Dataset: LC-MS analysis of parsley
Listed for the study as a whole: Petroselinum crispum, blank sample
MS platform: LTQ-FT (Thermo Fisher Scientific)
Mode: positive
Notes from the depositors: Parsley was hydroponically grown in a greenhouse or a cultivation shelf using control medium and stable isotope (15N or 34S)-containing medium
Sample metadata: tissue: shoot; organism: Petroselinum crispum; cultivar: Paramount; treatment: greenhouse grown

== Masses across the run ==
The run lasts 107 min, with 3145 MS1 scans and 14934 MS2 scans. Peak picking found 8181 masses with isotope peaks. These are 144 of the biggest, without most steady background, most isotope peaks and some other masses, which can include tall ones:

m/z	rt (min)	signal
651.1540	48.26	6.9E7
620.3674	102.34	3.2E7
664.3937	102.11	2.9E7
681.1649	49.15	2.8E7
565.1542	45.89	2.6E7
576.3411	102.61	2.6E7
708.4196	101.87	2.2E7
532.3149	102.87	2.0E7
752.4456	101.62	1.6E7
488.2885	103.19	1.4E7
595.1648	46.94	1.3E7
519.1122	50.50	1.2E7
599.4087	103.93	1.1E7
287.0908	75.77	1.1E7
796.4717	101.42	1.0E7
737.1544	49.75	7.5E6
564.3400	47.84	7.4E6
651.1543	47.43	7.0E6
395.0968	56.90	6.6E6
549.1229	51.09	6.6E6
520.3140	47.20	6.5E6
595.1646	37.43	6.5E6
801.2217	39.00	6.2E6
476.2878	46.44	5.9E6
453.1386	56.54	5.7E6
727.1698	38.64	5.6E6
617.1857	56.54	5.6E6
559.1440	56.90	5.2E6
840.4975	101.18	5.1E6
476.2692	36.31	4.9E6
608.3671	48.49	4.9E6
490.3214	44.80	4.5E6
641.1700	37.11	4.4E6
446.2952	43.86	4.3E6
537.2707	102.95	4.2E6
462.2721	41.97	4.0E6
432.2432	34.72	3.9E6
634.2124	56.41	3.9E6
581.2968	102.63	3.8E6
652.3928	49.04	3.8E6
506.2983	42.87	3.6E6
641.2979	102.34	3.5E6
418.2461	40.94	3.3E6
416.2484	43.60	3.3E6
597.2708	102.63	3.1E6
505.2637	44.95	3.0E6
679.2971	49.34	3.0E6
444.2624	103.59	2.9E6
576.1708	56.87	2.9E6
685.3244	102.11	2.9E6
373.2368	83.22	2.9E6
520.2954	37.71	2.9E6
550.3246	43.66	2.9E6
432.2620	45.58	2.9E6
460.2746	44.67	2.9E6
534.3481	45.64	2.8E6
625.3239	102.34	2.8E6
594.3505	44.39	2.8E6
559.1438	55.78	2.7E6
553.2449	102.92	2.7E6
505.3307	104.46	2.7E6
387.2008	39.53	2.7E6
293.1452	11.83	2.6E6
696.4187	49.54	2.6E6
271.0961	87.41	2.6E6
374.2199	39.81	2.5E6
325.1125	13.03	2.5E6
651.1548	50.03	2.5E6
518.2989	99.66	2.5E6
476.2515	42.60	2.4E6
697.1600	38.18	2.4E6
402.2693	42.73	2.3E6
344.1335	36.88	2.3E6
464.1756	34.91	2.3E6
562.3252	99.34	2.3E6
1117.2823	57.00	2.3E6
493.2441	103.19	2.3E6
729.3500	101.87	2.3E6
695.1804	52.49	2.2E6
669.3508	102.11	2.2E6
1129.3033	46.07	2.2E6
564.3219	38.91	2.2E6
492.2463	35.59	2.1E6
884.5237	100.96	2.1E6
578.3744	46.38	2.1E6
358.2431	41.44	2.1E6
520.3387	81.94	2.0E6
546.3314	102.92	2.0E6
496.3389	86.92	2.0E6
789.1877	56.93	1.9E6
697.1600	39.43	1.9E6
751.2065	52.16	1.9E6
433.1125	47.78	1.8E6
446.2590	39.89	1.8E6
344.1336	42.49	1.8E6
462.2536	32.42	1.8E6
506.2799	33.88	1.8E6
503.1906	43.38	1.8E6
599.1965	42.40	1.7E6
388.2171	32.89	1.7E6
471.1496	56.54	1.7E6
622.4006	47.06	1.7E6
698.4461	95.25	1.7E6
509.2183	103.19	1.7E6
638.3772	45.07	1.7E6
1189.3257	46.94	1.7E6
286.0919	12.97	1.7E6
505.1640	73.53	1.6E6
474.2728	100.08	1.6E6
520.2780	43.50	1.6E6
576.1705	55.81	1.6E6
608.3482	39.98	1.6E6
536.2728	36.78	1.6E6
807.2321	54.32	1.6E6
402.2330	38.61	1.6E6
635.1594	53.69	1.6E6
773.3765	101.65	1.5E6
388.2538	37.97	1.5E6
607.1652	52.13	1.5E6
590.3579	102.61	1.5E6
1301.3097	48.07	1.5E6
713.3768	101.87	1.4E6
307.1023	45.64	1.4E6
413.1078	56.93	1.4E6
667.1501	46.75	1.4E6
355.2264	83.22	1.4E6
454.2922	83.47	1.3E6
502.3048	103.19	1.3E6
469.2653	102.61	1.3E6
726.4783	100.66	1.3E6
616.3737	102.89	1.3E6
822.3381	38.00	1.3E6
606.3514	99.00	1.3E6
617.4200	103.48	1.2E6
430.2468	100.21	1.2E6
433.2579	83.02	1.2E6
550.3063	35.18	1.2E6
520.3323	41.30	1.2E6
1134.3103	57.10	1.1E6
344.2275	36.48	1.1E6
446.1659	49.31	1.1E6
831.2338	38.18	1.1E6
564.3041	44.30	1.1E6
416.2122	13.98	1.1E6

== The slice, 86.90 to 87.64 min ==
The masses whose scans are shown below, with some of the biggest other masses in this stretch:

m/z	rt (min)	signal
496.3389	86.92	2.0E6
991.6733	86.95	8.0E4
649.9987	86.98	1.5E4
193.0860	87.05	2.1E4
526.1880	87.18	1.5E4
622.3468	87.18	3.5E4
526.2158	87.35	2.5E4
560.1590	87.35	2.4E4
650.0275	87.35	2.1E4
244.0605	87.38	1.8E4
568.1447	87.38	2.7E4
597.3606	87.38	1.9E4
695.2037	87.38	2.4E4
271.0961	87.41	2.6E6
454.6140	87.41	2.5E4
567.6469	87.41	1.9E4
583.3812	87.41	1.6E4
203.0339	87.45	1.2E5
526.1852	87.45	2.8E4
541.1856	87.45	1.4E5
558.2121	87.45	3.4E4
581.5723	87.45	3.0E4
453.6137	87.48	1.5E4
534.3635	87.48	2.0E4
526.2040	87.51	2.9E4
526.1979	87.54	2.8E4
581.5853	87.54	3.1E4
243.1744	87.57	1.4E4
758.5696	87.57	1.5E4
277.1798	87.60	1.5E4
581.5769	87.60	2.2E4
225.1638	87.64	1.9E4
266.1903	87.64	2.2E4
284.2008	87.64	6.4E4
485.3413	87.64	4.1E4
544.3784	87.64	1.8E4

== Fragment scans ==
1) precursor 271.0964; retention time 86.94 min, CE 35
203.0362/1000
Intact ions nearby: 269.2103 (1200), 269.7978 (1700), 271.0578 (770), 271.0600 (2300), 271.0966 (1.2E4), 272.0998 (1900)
The ion is C16H15O4+. This scan alone may not settle the call. Much of the strong signal is not assigned to this ion.

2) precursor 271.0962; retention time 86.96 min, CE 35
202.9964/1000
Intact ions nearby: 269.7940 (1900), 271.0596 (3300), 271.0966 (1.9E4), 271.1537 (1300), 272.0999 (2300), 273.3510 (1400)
The ion is C16H15O4+. This scan alone may not settle the call. Much of the strong signal is not assigned to this ion.

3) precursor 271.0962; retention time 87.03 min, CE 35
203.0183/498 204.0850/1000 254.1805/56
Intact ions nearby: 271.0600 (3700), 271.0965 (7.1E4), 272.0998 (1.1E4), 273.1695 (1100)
The ion is C16H15O4+. This scan alone may not settle the call. Much of the strong signal is not assigned to this ion.

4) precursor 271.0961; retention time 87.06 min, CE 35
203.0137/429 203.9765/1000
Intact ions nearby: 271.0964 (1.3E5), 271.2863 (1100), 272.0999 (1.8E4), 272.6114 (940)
The ion is C16H15O4+. This scan alone may not settle the call. Much of the strong signal is not assigned to this ion.

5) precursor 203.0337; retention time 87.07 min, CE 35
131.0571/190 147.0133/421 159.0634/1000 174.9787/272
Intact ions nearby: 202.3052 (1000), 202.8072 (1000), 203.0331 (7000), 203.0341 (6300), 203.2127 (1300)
The ion is C11H7O4+. This scan alone may not settle the call. Much of the strong signal is not assigned to this ion. The spectrum may be mixed.

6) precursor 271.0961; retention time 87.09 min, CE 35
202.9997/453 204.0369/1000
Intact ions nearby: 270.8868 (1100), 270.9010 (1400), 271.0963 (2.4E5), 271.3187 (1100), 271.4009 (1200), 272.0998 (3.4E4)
The ion is C16H15O4+. This scan alone may not settle the call. Much of the strong signal is not assigned to this ion.

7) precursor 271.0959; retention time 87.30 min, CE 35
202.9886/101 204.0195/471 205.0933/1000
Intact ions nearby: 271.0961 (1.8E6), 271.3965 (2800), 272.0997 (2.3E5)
The ion is C16H15O4+. This scan alone may not settle the call. Much of the strong signal is not assigned to this ion.

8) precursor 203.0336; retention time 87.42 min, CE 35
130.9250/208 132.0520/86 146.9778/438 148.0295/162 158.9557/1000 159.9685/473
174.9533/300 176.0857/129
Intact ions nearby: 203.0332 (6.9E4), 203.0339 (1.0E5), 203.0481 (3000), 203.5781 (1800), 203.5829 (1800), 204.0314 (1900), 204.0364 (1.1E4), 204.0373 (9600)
Reads as inorganic or metal-containing ion.

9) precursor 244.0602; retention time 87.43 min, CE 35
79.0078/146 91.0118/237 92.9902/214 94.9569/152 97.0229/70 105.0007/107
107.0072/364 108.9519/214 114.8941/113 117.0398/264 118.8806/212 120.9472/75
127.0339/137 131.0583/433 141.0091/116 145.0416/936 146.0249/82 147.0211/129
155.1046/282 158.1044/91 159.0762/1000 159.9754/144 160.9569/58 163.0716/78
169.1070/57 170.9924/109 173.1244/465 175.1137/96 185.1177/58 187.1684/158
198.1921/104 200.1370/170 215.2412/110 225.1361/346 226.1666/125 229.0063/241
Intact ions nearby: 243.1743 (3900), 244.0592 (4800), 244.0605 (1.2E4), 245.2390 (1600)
Best ion formula, uncertain: C13H10NO4+. This ion alone may not settle the call. Much of the strong signal is not assigned to this ion.

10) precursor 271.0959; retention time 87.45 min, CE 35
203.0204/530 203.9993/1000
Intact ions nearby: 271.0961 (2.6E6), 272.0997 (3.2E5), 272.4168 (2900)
Best ion formula, uncertain: C16H15O4+. This scan alone may not settle the call. Much of the strong signal is not assigned to this ion.

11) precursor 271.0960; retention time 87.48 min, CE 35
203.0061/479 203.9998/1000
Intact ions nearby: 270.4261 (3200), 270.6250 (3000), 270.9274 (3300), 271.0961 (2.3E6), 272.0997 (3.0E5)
Best ion formula, uncertain: C16H15O4+. This scan alone may not settle the call. Much of the strong signal is not assigned to this ion.

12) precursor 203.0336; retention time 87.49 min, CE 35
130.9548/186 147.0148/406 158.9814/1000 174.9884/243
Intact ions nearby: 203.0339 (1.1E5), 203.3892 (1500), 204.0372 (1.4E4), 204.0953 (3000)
The ion is C11H7O4+. This scan alone may not settle the call. Much of the strong signal is not assigned to this ion.

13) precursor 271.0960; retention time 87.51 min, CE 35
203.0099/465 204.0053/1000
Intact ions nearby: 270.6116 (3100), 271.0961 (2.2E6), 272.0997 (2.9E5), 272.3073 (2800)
Best ion formula, uncertain: C16H15O4+. This scan alone may not settle the call. Much of the strong signal is not assigned to this ion.

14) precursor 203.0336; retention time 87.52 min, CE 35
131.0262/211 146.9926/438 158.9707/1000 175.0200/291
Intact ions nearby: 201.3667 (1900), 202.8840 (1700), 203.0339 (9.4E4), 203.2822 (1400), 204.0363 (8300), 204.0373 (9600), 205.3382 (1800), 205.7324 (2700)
The ion is C11H7O4+. This scan alone may not settle the call. Much of the strong signal is not assigned to this ion.

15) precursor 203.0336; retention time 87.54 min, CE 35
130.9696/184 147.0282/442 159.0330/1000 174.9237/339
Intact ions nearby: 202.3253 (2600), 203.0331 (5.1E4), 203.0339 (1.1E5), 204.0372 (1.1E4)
The ion is C11H7O4+. This scan alone may not settle the call. Much of the strong signal is not assigned to this ion.

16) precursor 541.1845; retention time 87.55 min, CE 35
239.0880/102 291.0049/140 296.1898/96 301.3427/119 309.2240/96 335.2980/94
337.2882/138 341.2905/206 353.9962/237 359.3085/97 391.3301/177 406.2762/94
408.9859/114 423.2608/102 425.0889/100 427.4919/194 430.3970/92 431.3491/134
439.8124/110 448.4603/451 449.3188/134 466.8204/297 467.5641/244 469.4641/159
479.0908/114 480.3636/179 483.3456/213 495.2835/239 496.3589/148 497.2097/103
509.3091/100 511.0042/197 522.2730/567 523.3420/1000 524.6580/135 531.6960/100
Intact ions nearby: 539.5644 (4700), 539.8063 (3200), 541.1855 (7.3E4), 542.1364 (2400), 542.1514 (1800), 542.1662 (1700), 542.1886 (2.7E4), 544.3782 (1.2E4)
Best ion formula, uncertain: C32H29O8+. This ion alone may not settle the call. Much of the strong signal is not assigned to this ion.

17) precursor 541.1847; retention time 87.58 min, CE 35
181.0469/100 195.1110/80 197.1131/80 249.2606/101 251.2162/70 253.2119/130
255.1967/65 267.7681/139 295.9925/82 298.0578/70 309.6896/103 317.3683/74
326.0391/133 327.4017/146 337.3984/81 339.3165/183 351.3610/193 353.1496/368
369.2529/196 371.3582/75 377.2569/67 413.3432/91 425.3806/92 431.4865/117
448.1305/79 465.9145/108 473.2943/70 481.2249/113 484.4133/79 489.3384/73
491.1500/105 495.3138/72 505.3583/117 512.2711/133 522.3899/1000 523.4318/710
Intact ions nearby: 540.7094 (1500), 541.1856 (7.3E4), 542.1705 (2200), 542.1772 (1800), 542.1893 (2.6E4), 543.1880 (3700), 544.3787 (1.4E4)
Best ion formula, uncertain: C32H29O8+. This ion alone may not settle the call. Much of the strong signal is not assigned to this ion.

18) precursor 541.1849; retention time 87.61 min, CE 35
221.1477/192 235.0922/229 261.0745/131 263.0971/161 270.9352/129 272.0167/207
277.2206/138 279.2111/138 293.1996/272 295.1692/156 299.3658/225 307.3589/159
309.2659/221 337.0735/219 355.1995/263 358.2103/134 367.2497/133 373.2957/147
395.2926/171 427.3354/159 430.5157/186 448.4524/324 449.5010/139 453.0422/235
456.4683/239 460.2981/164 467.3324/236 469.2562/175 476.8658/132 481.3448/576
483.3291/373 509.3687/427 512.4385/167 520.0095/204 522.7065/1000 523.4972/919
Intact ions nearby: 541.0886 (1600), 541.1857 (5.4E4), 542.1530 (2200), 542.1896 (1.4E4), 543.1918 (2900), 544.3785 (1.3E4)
Best ion formula, uncertain: C32H29O8+. This ion alone may not settle the call. Much of the strong signal is not assigned to this ion.

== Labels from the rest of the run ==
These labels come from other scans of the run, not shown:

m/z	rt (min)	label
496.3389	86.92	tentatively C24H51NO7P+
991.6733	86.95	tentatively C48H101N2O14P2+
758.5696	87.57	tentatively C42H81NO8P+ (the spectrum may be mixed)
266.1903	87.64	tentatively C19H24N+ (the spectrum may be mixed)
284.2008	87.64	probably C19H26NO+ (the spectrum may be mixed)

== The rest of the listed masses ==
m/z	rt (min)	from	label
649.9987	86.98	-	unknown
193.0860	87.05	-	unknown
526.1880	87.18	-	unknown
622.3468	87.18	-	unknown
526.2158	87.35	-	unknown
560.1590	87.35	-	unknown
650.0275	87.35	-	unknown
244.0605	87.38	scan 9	tentatively C13H10NO4+ (the spectrum may be mixed)
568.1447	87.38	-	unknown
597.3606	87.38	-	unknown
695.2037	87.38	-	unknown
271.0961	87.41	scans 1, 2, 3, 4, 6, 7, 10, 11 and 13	probably C16H15O4+ (the spectrum may be mixed)
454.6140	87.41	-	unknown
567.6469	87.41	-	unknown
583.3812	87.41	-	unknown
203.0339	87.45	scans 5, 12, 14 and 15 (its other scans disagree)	probably C11H7O4+ (the spectrum may be mixed)
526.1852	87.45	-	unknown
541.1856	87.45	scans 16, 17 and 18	tentatively C32H29O8+ (the spectrum may be mixed)
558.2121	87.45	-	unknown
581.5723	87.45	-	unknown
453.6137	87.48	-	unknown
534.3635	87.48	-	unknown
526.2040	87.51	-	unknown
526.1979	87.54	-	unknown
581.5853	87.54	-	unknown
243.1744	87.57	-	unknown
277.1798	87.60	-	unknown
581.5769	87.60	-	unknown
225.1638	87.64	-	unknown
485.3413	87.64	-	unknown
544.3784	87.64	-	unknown